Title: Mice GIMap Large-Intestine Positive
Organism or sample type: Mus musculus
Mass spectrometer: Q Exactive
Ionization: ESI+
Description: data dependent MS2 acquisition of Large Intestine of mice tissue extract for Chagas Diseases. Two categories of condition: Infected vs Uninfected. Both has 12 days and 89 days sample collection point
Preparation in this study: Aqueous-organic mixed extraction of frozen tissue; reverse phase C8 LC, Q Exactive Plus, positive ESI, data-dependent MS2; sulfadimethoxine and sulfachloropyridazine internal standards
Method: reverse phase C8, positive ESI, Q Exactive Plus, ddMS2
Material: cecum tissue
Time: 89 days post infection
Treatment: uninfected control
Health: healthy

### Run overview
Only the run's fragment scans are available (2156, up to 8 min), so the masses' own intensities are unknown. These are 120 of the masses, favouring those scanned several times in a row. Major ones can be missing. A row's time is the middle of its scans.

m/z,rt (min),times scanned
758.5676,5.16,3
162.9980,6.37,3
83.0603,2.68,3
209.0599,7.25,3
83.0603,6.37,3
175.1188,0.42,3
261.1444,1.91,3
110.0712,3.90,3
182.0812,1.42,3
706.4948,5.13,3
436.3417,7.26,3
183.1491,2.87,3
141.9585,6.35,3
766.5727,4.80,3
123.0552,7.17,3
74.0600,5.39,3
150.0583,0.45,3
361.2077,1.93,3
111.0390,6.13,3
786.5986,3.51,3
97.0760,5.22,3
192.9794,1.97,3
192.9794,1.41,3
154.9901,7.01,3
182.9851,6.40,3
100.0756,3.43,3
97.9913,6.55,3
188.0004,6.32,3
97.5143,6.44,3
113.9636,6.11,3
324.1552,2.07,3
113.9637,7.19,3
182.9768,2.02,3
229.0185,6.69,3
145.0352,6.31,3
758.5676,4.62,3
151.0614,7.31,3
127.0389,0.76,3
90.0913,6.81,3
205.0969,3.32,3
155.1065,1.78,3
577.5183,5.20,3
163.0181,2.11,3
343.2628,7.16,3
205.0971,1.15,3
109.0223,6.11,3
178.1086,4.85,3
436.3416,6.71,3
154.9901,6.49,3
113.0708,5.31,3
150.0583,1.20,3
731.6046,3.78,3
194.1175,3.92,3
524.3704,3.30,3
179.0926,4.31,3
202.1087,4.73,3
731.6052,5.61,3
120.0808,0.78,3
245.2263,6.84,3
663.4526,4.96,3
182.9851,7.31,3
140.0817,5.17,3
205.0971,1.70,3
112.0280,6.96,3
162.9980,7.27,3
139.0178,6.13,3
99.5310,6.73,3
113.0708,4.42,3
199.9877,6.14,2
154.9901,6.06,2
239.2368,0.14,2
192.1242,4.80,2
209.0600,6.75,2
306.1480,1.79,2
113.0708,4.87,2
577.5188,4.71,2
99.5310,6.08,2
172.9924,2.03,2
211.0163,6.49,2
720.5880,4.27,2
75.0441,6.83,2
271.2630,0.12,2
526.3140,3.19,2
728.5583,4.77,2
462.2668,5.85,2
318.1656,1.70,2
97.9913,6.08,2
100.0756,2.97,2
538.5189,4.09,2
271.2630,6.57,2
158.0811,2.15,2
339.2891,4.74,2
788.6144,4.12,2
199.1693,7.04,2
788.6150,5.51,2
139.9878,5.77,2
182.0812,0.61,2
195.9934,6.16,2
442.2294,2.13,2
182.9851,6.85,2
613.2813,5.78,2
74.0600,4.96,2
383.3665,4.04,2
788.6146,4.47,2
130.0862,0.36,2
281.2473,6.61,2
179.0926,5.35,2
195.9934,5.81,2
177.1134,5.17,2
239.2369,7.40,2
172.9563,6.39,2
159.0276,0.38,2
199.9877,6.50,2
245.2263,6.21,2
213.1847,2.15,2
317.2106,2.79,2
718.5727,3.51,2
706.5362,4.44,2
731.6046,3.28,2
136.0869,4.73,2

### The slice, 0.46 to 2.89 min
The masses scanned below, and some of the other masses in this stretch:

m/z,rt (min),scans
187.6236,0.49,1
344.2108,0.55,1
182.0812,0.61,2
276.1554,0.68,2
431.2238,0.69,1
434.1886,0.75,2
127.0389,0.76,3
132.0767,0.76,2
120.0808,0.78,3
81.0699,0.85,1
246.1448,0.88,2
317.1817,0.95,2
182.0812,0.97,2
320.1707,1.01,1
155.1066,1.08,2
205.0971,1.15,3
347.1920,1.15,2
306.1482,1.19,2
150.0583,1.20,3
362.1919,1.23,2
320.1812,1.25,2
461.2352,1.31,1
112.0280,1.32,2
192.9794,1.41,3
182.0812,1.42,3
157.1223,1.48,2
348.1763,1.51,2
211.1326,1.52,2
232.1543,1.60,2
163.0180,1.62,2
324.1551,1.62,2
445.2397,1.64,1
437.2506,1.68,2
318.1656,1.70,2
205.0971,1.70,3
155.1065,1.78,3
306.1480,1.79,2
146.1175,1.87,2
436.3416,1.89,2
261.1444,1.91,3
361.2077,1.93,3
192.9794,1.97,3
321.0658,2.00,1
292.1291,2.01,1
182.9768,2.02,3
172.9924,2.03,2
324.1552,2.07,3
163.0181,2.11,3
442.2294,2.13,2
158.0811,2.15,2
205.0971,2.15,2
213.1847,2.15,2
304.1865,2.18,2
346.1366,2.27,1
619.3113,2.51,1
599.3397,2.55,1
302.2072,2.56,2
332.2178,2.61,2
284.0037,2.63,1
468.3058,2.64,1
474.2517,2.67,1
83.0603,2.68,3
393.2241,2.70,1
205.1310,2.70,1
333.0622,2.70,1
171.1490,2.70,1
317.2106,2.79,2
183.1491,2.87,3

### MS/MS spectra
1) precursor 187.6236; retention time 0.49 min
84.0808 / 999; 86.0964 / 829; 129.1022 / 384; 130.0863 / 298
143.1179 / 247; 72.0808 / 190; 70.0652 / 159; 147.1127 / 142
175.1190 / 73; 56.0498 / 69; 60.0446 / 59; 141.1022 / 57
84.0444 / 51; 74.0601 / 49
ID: No annotation.

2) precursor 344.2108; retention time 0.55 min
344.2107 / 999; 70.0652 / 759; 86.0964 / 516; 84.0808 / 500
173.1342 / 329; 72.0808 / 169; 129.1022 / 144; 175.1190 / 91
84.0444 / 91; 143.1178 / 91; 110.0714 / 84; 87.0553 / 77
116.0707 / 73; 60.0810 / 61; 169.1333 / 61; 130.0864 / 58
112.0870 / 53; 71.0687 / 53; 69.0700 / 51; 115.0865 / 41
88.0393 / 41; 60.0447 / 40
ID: Low-mass fragments fit 169.1333 C9H17N2O+, 143.1178 C7H15N2O+, 130.0864 C6H12NO2+, 129.1022 C6H13N2O+, 116.0707 C5H10NO2+, 115.0865 C5H11N2O+, 112.0870 C5H10N3+, 110.0714 C5H8N3+, 88.0393 C3H6NO2+, 87.0553 C3H7N2O+, 86.0964 C5H12N+, 84.0808 C5H10N+, 84.0444 C4H6NO+, 72.0808 C4H10N+, 70.0652 C4H8N+, 69.0700 C5H9+, 60.0810 C3H10N+, 60.0447 C2H6NO+.

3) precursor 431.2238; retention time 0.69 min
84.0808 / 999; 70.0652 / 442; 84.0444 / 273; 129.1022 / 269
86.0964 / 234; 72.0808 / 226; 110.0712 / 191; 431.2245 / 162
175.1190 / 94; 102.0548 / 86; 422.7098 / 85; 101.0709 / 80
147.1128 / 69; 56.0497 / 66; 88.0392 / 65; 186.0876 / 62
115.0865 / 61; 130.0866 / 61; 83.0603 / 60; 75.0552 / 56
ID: Low-mass fragments fit 147.1128 C6H15N2O2+, 130.0866 C6H12NO2+, 129.1022 C6H13N2O+, 115.0865 C5H11N2O+, 110.0712 C5H8N3+, 102.0548 C4H8NO2+, 101.0709 C4H9N2O+, 88.0392 C3H6NO2+, 86.0964 C5H12N+, 84.0808 C5H10N+, 84.0444 C4H6NO+, 83.0603 C4H7N2+, 75.0552 C2H7N2O+, 72.0808 C4H10N+, 70.0652 C4H8N+, 56.0497 C3H6N+.

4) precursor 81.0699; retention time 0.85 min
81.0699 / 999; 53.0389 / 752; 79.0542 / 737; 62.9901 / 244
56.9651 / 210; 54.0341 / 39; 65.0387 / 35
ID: Composition C6H9+; not identified further. Possibly formed in the source.

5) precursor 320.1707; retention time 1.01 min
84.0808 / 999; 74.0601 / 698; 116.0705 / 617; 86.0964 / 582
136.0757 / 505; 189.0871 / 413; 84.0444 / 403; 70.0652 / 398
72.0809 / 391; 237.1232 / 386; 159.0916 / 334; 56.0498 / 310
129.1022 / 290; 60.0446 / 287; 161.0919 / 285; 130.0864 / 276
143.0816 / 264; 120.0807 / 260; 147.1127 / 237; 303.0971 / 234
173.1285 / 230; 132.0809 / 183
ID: Best ion formula, uncertain: C15H22N5O3+. The call may need more than this one scan.
Peak assignments:
  56.0498 C3H6N+
  60.0446 C2H6NO+
  70.0652 C4H8N+
  72.0809 C4H10N+
  74.0601 C3H8NO+
  84.0444 C4H6NO+
  84.0808 C5H10N+
  86.0964 C5H12N+
  116.0705 C5H10NO2+
  120.0807 C8H10N+
  129.1022 C6H13N2O+
  130.0864 C6H12NO2+
  132.0809 C9H10N+
  136.0757 C8H10NO+
  143.0816 C6H11N2O2+
  147.1127 C6H15N2O2+
  159.0916 C10H11N2+
  161.0919 C6H13N2O3+
  173.1285 C8H17N2O2+
  237.1232 C12H17N2O3+ (C3H5N3 lost)
Possible structures for C15H21N5O3 [M+H]+ (probability):
  N=C(N)NCCCC1NC(=O)C(Cc2ccc(O)cc2)NC1=O: 38%
  not listed: 62%

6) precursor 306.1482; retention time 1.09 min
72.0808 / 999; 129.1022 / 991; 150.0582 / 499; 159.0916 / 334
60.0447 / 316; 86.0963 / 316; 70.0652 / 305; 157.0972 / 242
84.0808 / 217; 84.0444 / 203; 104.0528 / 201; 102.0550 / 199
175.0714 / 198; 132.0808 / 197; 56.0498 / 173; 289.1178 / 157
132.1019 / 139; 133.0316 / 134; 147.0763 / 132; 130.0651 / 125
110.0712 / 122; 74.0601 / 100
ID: Tentative formulas, best first: C12H24N3O4S+ 0.75. If right, neutral C12H23N3O4S, [M+H]+. If C12H24N3O4S+: peaks explained: 175.0714 C6H11N2O4+, 159.0916 C10H11N2+, 157.0972 C7H13N2O2+, 150.0582 C5H12NO2S+, 147.0763 C5H11N2O3+, 133.0316 C5H9O2S+, 132.1019 C6H14NO2+, 132.0808 C9H10N+, 130.0651 C9H8N+, 129.1022 C6H13N2O+, 110.0712 C5H8N3+, 104.0528 C4H10NS+, 102.0550 C4H8NO2+, 86.0963 C5H12N+, 84.0808 C5H10N+, 84.0444 C4H6NO+, 74.0601 C3H8NO+, 72.0808 C4H10N+, 70.0652 C4H8N+, 60.0447 C2H6NO+, 56.0498 C3H6N+.

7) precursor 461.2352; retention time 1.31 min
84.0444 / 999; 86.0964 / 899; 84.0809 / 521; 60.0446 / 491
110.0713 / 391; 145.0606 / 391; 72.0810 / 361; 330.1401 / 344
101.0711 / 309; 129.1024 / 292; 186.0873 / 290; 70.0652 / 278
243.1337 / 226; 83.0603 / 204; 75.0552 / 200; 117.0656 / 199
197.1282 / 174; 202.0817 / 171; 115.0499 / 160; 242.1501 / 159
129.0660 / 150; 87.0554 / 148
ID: C18H33N6O8+; most likely C18H32N6O8 as [M+H]+. No structure assigned. A better scan would help confirm this.
Peak assignments:
  60.0446 C2H6NO+
  70.0652 C4H8N+
  72.0810 C4H10N+
  75.0552 C2H7N2O+
  83.0603 C4H7N2+
  84.0444 C4H6NO+
  84.0809 C5H10N+
  86.0964 C5H12N+
  87.0554 C3H7N2O+
  101.0711 C4H9N2O+
  110.0713 C5H8N3+
  115.0499 C4H7N2O2+
  117.0656 C4H9N2O2+
  129.0660 C5H9N2O2+
  129.1024 C6H13N2O+
  145.0606 C5H9N2O3+
  186.0873 C7H12N3O3+
  197.1282 C10H17N2O2+
  202.0817 C7H12N3O4+
  242.1501 C11H20N3O3+
  243.1337 C11H19N2O4+
  330.1401 C12H20N5O6+

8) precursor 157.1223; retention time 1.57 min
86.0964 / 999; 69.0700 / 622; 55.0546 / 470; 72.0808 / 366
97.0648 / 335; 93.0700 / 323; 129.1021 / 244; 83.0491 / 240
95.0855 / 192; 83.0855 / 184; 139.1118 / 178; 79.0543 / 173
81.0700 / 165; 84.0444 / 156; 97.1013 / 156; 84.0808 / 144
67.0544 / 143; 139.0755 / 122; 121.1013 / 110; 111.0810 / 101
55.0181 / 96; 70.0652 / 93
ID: Precursor loses H2O to 139.1118, 2 H2O to 121.1013, C2H6O to 111.0810, C2H4O2 to 97.1013. Low-mass fragments fit 139.1118 C9H15O+, 129.1021 C6H13N2O+, 111.0810 C7H11O+, 97.1013 C7H13+, 97.0648 C6H9O+, 95.0855 C7H11+, 86.0964 C5H12N+, 84.0808 C5H10N+, 84.0444 C4H6NO+, 83.0855 C6H11+, 83.0491 C5H7O+, 81.0700 C6H9+, 69.0700 C5H9+, 67.0544 C5H7+, 55.0546 C4H7+, 55.0181 C3H3O+.

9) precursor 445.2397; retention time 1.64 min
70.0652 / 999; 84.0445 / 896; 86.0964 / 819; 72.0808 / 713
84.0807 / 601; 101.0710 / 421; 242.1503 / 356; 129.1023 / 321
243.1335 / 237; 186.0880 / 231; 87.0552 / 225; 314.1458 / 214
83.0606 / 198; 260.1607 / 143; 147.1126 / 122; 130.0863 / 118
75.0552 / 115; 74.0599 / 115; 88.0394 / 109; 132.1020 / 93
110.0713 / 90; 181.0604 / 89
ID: Low-mass fragments fit 147.1126 C6H15N2O2+, 132.1020 C6H14NO2+, 130.0863 C6H12NO2+, 129.1023 C6H13N2O+, 110.0713 C5H8N3+, 101.0710 C4H9N2O+, 88.0394 C3H6NO2+, 87.0552 C3H7N2O+, 86.0964 C5H12N+, 84.0807 C5H10N+, 84.0445 C4H6NO+, 83.0606 C4H7N2+, 75.0552 C2H7N2O+, 74.0599 C3H8NO+, 72.0808 C4H10N+, 70.0652 C4H8N+.

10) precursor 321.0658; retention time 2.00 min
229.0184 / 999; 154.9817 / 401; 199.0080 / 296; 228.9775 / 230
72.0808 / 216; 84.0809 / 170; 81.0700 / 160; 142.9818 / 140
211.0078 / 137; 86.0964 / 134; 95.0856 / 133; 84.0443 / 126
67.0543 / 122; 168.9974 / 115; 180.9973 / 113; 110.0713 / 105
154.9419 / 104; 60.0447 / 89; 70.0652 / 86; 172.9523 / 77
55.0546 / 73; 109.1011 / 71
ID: Low-mass fragments fit 110.0713 C5H8N3+, 109.1011 C8H13+, 95.0856 C7H11+, 86.0964 C5H12N+, 84.0809 C5H10N+, 84.0443 C4H6NO+, 81.0700 C6H9+, 72.0808 C4H10N+, 70.0652 C4H8N+, 67.0543 C5H7+, 60.0447 C2H6NO+, 55.0546 C4H7+.

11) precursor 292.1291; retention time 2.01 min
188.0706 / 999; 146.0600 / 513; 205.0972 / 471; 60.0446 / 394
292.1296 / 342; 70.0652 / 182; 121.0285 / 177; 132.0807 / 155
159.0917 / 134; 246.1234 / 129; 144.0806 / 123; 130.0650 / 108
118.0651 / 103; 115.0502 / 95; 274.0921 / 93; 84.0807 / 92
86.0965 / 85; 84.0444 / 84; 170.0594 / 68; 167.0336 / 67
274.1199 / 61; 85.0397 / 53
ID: [M+H]+ of C14H17N3O4; probably NC(CO)C(=O)NC(Cc1c[nH]c2ccccc12)C(=O)O or a near isomer.
Peak assignments:
  60.0446 C2H6NO+
  70.0652 C4H8N+
  84.0444 C4H6NO+
  84.0807 C5H10N+
  85.0397 C3H5N2O+
  86.0965 C5H12N+
  115.0502 C4H7N2O2+
  118.0651 C8H8N+
  121.0285 C7H5O2+
  130.0650 C9H8N+
  132.0807 C9H10N+
  144.0806 C10H10N+
  146.0600 C9H8NO+
  159.0917 C10H11N2+
  167.0336 C8H7O4+
  170.0594 C11H8NO+
  188.0706 C11H10NO2+
  205.0972 C11H13N2O2+ (C3H5NO2 lost)
  246.1234 C13H16N3O2+ (CH2O2 lost)
  292.1296 C14H18N3O4+ precursor

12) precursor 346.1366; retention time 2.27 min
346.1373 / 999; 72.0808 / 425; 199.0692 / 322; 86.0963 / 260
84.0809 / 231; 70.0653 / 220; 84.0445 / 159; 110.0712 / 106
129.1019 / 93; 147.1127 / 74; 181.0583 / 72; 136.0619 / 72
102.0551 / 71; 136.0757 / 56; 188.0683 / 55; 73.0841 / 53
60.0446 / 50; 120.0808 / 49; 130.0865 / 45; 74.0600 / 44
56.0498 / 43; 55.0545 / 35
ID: C15H21N3NaO5+; most likely C15H21N3O5 as [M+Na]+. No structure assigned.
Peak assignments:
  55.0545 C4H7+
  56.0498 C3H6N+
  60.0446 C2H6NO+
  70.0653 C4H8N+
  72.0808 C4H10N+
  74.0600 C3H8NO+
  84.0445 C4H6NO+
  84.0809 C5H10N+
  86.0963 C5H12N+
  102.0551 C4H8NO2+
  110.0712 C5H8N3+
  120.0808 C8H10N+
  129.1019 C6H13N2O+
  130.0865 C6H12NO2+
  136.0757 C8H10NO+
  147.1127 C6H15N2O2+
  181.0583 C6H10N2NaO3+
  188.0683 C9H11NNaO2+
  199.0692 C6H12N2NaO4+
  346.1373 C15H21N3NaO5+ precursor
Possible structures for C15H21N3O5 [M+Na]+ (probability):
  Ser-Ala-Phe, CC(NC(=O)C(N)CO)C(=O)NC(Cc1ccccc1)C(=O)O: 11%
  Ala-Ser-Phe, CC(N)C(=O)NC(CO)C(=O)NC(Cc1ccccc1)C(=O)O: 5%
  not listed: 84%

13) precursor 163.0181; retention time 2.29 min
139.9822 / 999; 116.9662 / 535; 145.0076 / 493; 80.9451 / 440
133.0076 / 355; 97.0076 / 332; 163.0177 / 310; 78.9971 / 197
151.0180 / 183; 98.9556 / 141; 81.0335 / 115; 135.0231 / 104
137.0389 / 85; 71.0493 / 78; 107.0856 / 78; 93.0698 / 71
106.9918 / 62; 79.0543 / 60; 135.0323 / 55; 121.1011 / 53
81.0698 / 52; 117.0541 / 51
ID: Precursor loses H2O to 145.0076, CO to 135.0231, CH2O to 133.0076. Low-mass fragments fit 71.0493 C4H7O+.

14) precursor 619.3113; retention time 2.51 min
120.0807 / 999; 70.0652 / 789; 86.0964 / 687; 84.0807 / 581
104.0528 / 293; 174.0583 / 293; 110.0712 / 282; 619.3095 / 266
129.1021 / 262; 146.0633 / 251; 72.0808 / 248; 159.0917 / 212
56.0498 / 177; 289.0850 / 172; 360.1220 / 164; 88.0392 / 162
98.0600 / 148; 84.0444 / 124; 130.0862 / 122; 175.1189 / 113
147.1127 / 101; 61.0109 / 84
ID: C26H47N6O9S+; most likely C26H46N6O9S as [M+H]+. No structure assigned. A better scan would help confirm this.
Peak assignments:
  56.0498 C3H6N+
  61.0109 C2H5S+
  70.0652 C4H8N+
  72.0808 C4H10N+
  84.0444 C4H6NO+
  84.0807 C5H10N+
  86.0964 C5H12N+
  88.0392 C3H6NO2+
  98.0600 C5H8NO+
  104.0528 C4H10NS+
  110.0712 C5H8N3+
  120.0807 C8H10N+
  129.1021 C6H13N2O+
  130.0862 C6H12NO2+
  146.0633 C6H12NOS+
  147.1127 C6H15N2O2+
  159.0917 C10H11N2+
  174.0583 C7H12NO2S+
  175.1189 C6H15N4O2+
  360.1220 C14H22N3O6S+
  619.3095 C26H47N6O9S+ precursor
Possible structures for C26H46N6O9S [M+H]+ (probability):
  CCC(C)C(NC(=O)C(C)NC(=O)C(CC(=O)O)NC(=O)C(CCSC)NC(C)=O)C(=O)NC(CCCCN)C(=O)O (in silico): 12%
  not listed: 88%

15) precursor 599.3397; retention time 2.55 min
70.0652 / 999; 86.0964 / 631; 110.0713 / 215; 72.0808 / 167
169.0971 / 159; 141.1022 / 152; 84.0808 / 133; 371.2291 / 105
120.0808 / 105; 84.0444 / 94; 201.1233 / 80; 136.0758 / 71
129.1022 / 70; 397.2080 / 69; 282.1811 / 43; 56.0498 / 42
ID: C27H47N6O9+; most likely C27H46N6O9 as [M+H]+. No structure assigned. A better scan would help confirm this.
Peak assignments:
  56.0498 C3H6N+
  70.0652 C4H8N+
  72.0808 C4H10N+
  84.0444 C4H6NO+
  84.0808 C5H10N+
  86.0964 C5H12N+
  110.0713 C5H8N3+
  120.0808 C8H10N+
  129.1022 C6H13N2O+
  136.0758 C8H10NO+
  141.1022 C7H13N2O+
  169.0971 C8H13N2O2+
  201.1233 C9H17N2O3+
  282.1811 C14H24N3O3+
  371.2291 C17H31N4O5+
  397.2080 C18H29N4O6+

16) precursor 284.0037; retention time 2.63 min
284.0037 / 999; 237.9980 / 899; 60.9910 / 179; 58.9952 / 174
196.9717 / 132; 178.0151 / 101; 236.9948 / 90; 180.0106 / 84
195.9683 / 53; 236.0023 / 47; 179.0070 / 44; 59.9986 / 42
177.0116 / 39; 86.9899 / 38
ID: Tentative formulas, best first: C11H10NO4S2+ 0.15. Precursor loses CH2O2 to 237.9980.

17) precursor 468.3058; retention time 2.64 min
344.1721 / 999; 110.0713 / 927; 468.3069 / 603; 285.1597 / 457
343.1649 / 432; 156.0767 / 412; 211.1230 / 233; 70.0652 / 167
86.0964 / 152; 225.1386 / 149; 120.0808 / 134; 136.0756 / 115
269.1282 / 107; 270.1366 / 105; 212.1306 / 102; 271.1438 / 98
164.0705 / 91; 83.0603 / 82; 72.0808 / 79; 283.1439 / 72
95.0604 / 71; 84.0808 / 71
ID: Best ion formula, uncertain: C24H42N3O6+. A better scan would help confirm this.
Peak assignments:
  70.0652 C4H8N+
  72.0808 C4H10N+
  83.0603 C4H7N2+
  84.0808 C5H10N+
  86.0964 C5H12N+
  95.0604 C5H7N2+
  110.0713 C5H8N3+
  120.0808 C8H10N+
  136.0756 C8H10NO+
  156.0767 C6H10N3O2+
  164.0705 C9H10NO2+
  211.1230 C14H15N2+
  212.1306 C14H16N2+•
  225.1386 C15H17N2+
  468.3069 C24H42N3O6+ precursor

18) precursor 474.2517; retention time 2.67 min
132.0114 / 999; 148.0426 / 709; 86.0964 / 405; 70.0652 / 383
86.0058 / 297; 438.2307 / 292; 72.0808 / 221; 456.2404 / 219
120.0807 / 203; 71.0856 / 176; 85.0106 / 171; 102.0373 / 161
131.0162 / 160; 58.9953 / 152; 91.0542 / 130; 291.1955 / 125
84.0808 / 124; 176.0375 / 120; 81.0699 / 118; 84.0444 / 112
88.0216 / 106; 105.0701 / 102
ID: C23H40NO7S+; most likely C23H39NO7S as [M+H]+. No structure assigned.
Peak assignments:
  58.9953 C2H3S+
  70.0652 C4H8N+
  71.0856 C5H11+
  72.0808 C4H10N+
  81.0699 C6H9+
  84.0444 C4H6NO+
  84.0808 C5H10N+
  85.0106 C4H5S+
  86.0058 C3H4NS+
  86.0964 C5H12N+
  88.0216 C3H6NS+
  91.0542 C7H7+
  102.0373 C4H8NS+
  105.0701 C8H9+
  120.0807 C8H10N+
  131.0162 C5H7O2S+
  132.0114 C4H6NO2S+
  148.0426 C5H10NO2S+
  176.0375 C6H10NO3S+
  291.1955 C18H27O3+
  438.2307 C23H36NO5S+ (2 H2O lost)
  456.2404 C23H38NO6S+ (H2O lost)

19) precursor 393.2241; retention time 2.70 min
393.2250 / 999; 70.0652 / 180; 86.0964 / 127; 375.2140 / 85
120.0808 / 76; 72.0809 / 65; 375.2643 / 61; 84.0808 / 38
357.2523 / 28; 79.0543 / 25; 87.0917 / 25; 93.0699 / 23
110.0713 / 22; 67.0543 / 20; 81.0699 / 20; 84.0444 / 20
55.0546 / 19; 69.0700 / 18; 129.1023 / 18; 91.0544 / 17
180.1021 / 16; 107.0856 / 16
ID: Tentative formulas, best first: C18H29N6O4+ 0.88. If right, neutral C18H28N6O4, [M+H]+. If C18H29N6O4+: assigned ions: 375.2140 C18H27N6O3+, 180.1021 C10H14NO2+, 129.1023 C6H13N2O+, 120.0808 C8H10N+, 110.0713 C5H8N3+, 107.0856 C8H11+, 93.0699 C7H9+, 91.0544 C7H7+, 87.0917 C4H11N2+, 86.0964 C5H12N+, 84.0808 C5H10N+, 84.0444 C4H6NO+, 81.0699 C6H9+, 79.0543 C6H7+, 72.0809 C4H10N+, 70.0652 C4H8N+, 69.0700 C5H9+, 67.0543 C5H7+, 55.0546 C4H7+. Precursor loses H2O to 375.2140.

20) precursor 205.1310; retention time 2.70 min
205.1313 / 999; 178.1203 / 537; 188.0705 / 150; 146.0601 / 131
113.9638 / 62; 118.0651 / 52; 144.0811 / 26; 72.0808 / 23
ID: Best ion formula, uncertain: C10H18N2NaO+.
Peak assignments:
  72.0808 C4H10N+
  118.0651 C8H8N+
  178.1203 C9H17NNaO+ (HCN lost)
  205.1313 C10H18N2NaO+ precursor

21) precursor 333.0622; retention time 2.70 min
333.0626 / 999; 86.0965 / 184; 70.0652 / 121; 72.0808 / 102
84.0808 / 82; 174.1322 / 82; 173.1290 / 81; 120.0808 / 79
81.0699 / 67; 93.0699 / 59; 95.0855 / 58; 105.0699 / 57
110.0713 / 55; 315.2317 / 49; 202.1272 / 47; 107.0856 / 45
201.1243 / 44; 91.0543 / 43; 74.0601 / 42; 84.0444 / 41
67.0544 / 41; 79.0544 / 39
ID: Best ion formula, uncertain: C12H14N4NaO4S+. This ion alone may not settle the call.
Peak assignments:
  67.0544 C5H7+
  70.0652 C4H8N+
  72.0808 C4H10N+
  74.0601 C3H8NO+
  79.0544 C6H7+
  81.0699 C6H9+
  84.0444 C4H6NO+
  84.0808 C5H10N+
  91.0543 C7H7+
  93.0699 C7H9+
  95.0855 C7H11+
  105.0699 C8H9+
  107.0856 C8H11+
  110.0713 C5H8N3+
  120.0808 C8H10N+
  333.0626 C12H14N4NaO4S+ precursor

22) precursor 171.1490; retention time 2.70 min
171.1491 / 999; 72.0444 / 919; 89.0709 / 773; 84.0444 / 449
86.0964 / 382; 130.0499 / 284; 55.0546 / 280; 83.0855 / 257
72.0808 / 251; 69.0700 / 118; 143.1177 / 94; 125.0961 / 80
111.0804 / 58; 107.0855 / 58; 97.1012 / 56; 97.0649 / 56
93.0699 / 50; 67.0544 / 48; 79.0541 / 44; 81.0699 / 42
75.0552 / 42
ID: C9H19N2O+; most likely C9H18N2O as [M+H]+. No structure assigned.
Peak assignments:
  55.0546 C4H7+
  67.0544 C5H7+
  69.0700 C5H9+
  72.0444 C3H6NO+ (C6H13N lost)
  72.0808 C4H10N+ (C5H9NO lost)
  75.0552 C2H7N2O+ (C7H12 lost)
  79.0541 C6H7+
  81.0699 C6H9+ (C3H10N2O lost)
  83.0855 C6H11+ (C3H8N2O lost)
  84.0444 C4H6NO+ (C5H13N lost)
  86.0964 C5H12N+ (C4H7NO lost)
  89.0709 C3H9N2O+ (C6H10 lost)
  93.0699 C7H9+
  97.0649 C6H9O+ (C3H10N2 lost)
  97.1012 C7H13+ (C2H6N2O lost)
  107.0855 C8H11+
  111.0804 C7H11O+ (C2H8N2 lost)
  125.0961 C8H13O+ (CH6N2 lost)
  143.1177 C7H15N2O+ (C2H4 lost)
  171.1491 C9H19N2O+ precursor
Possible structures for C9H18N2O [M+H]+ (probability):
  3-Cyclohexyl-1,1-dimethylurea, CN(C)C(=O)NC1CCCCC1: 41%
  not listed: 59%

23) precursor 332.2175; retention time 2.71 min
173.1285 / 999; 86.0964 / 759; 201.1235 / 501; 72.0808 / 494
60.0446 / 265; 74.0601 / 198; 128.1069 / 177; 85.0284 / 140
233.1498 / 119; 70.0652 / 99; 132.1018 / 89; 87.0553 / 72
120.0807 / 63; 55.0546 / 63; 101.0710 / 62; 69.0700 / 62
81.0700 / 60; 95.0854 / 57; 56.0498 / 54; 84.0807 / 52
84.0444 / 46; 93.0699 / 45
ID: C15H30N3O5+; most likely C15H29N3O5 as [M+H]+. No structure assigned.
Peak assignments:
  55.0546 C4H7+
  56.0498 C3H6N+
  60.0446 C2H6NO+
  69.0700 C5H9+
  70.0652 C4H8N+
  72.0808 C4H10N+
  74.0601 C3H8NO+
  81.0700 C6H9+
  84.0444 C4H6NO+
  84.0807 C5H10N+
  85.0284 C4H5O2+
  86.0964 C5H12N+
  87.0553 C3H7N2O+
  93.0699 C7H9+
  95.0854 C7H11+
  101.0710 C4H9N2O+
  120.0807 C8H10N+
  128.1069 C7H14NO+
  132.1018 C6H14NO2+
  173.1285 C8H17N2O2+
  201.1235 C9H17N2O3+
  233.1498 C10H21N2O4+ (C5H9NO lost)
Possible structures for C15H29N3O5 [M+H]+ (probability):
  Thr-Val-Leu, CC(C)CC(NC(=O)C(NC(=O)C(N)C(C)O)C(C)C)C(=O)O: 20%
  Thr-Val-Ile, CCC(C)C(NC(=O)C(NC(=O)C(N)C(C)O)C(C)C)C(=O)O: 14%
  not listed: 66%

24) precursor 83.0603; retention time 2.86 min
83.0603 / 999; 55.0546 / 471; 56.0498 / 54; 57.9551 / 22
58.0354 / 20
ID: C4H7N2+; most likely C4H6N2 as [M+H]+. No structure assigned.

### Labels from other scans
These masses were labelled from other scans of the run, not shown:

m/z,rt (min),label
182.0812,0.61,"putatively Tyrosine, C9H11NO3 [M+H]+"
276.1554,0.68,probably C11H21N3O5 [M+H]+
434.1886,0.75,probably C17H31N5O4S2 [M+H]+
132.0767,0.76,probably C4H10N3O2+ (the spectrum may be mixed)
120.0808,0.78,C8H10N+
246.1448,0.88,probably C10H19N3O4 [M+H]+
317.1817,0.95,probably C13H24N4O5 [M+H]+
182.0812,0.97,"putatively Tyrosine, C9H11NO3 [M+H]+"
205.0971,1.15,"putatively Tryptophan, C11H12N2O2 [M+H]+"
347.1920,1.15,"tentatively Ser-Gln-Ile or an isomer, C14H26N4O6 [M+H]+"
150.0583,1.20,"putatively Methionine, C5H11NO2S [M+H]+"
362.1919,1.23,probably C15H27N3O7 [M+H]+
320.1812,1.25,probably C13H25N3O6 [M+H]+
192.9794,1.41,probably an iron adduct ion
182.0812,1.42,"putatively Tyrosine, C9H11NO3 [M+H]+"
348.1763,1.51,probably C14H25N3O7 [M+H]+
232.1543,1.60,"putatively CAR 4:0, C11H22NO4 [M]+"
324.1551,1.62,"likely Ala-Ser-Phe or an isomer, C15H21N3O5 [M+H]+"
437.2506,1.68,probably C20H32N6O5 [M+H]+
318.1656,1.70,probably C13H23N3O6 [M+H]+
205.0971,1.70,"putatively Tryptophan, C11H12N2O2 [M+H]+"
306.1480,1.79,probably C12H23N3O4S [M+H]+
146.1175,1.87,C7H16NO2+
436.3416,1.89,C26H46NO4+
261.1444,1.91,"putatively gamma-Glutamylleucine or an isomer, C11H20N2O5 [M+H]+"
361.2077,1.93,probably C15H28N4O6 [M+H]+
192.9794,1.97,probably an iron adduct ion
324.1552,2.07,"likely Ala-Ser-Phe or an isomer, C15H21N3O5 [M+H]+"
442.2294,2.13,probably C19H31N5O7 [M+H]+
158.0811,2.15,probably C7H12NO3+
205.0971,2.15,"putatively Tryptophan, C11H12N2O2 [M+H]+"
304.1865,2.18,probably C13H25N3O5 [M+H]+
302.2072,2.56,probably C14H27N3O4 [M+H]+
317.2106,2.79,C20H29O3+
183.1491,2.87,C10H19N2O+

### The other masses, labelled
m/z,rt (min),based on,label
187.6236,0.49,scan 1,unlabelled
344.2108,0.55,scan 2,unlabelled
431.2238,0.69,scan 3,unlabelled
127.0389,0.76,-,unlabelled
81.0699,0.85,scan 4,probably C6H9+
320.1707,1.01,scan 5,tentatively C15H22N5O3+
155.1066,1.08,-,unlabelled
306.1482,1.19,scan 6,unlabelled
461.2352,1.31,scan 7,probably C18H32N6O8 [M+H]+
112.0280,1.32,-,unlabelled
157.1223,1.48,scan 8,unlabelled
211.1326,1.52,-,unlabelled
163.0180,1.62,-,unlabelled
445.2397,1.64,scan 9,unlabelled
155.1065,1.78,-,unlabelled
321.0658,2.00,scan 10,unlabelled
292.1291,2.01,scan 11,"likely NC(CO)C(=O)NC(Cc1c[nH]c2ccccc12)C(=O)O or an isomer, C14H17N3O4 [M+H]+"
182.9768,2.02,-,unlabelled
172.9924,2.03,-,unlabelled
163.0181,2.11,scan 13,unlabelled
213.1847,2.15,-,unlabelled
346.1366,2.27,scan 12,probably C15H21N3O5 [M+Na]+
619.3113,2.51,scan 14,probably C26H46N6O9S [M+H]+
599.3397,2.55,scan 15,probably C27H46N6O9 [M+H]+
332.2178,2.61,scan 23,probably C15H29N3O5 [M+H]+
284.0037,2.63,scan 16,unlabelled
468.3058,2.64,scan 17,tentatively C24H42N3O6+
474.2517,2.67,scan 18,probably C23H39NO7S [M+H]+
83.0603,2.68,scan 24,probably C4H6N2 [M+H]+
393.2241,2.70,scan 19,unlabelled
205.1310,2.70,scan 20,tentatively C10H18N2NaO+
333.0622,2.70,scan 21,tentatively C12H14N4NaO4S+
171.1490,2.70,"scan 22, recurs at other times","probably C9H18N2O [M+H]+ (perhaps background, or a peak's tail)"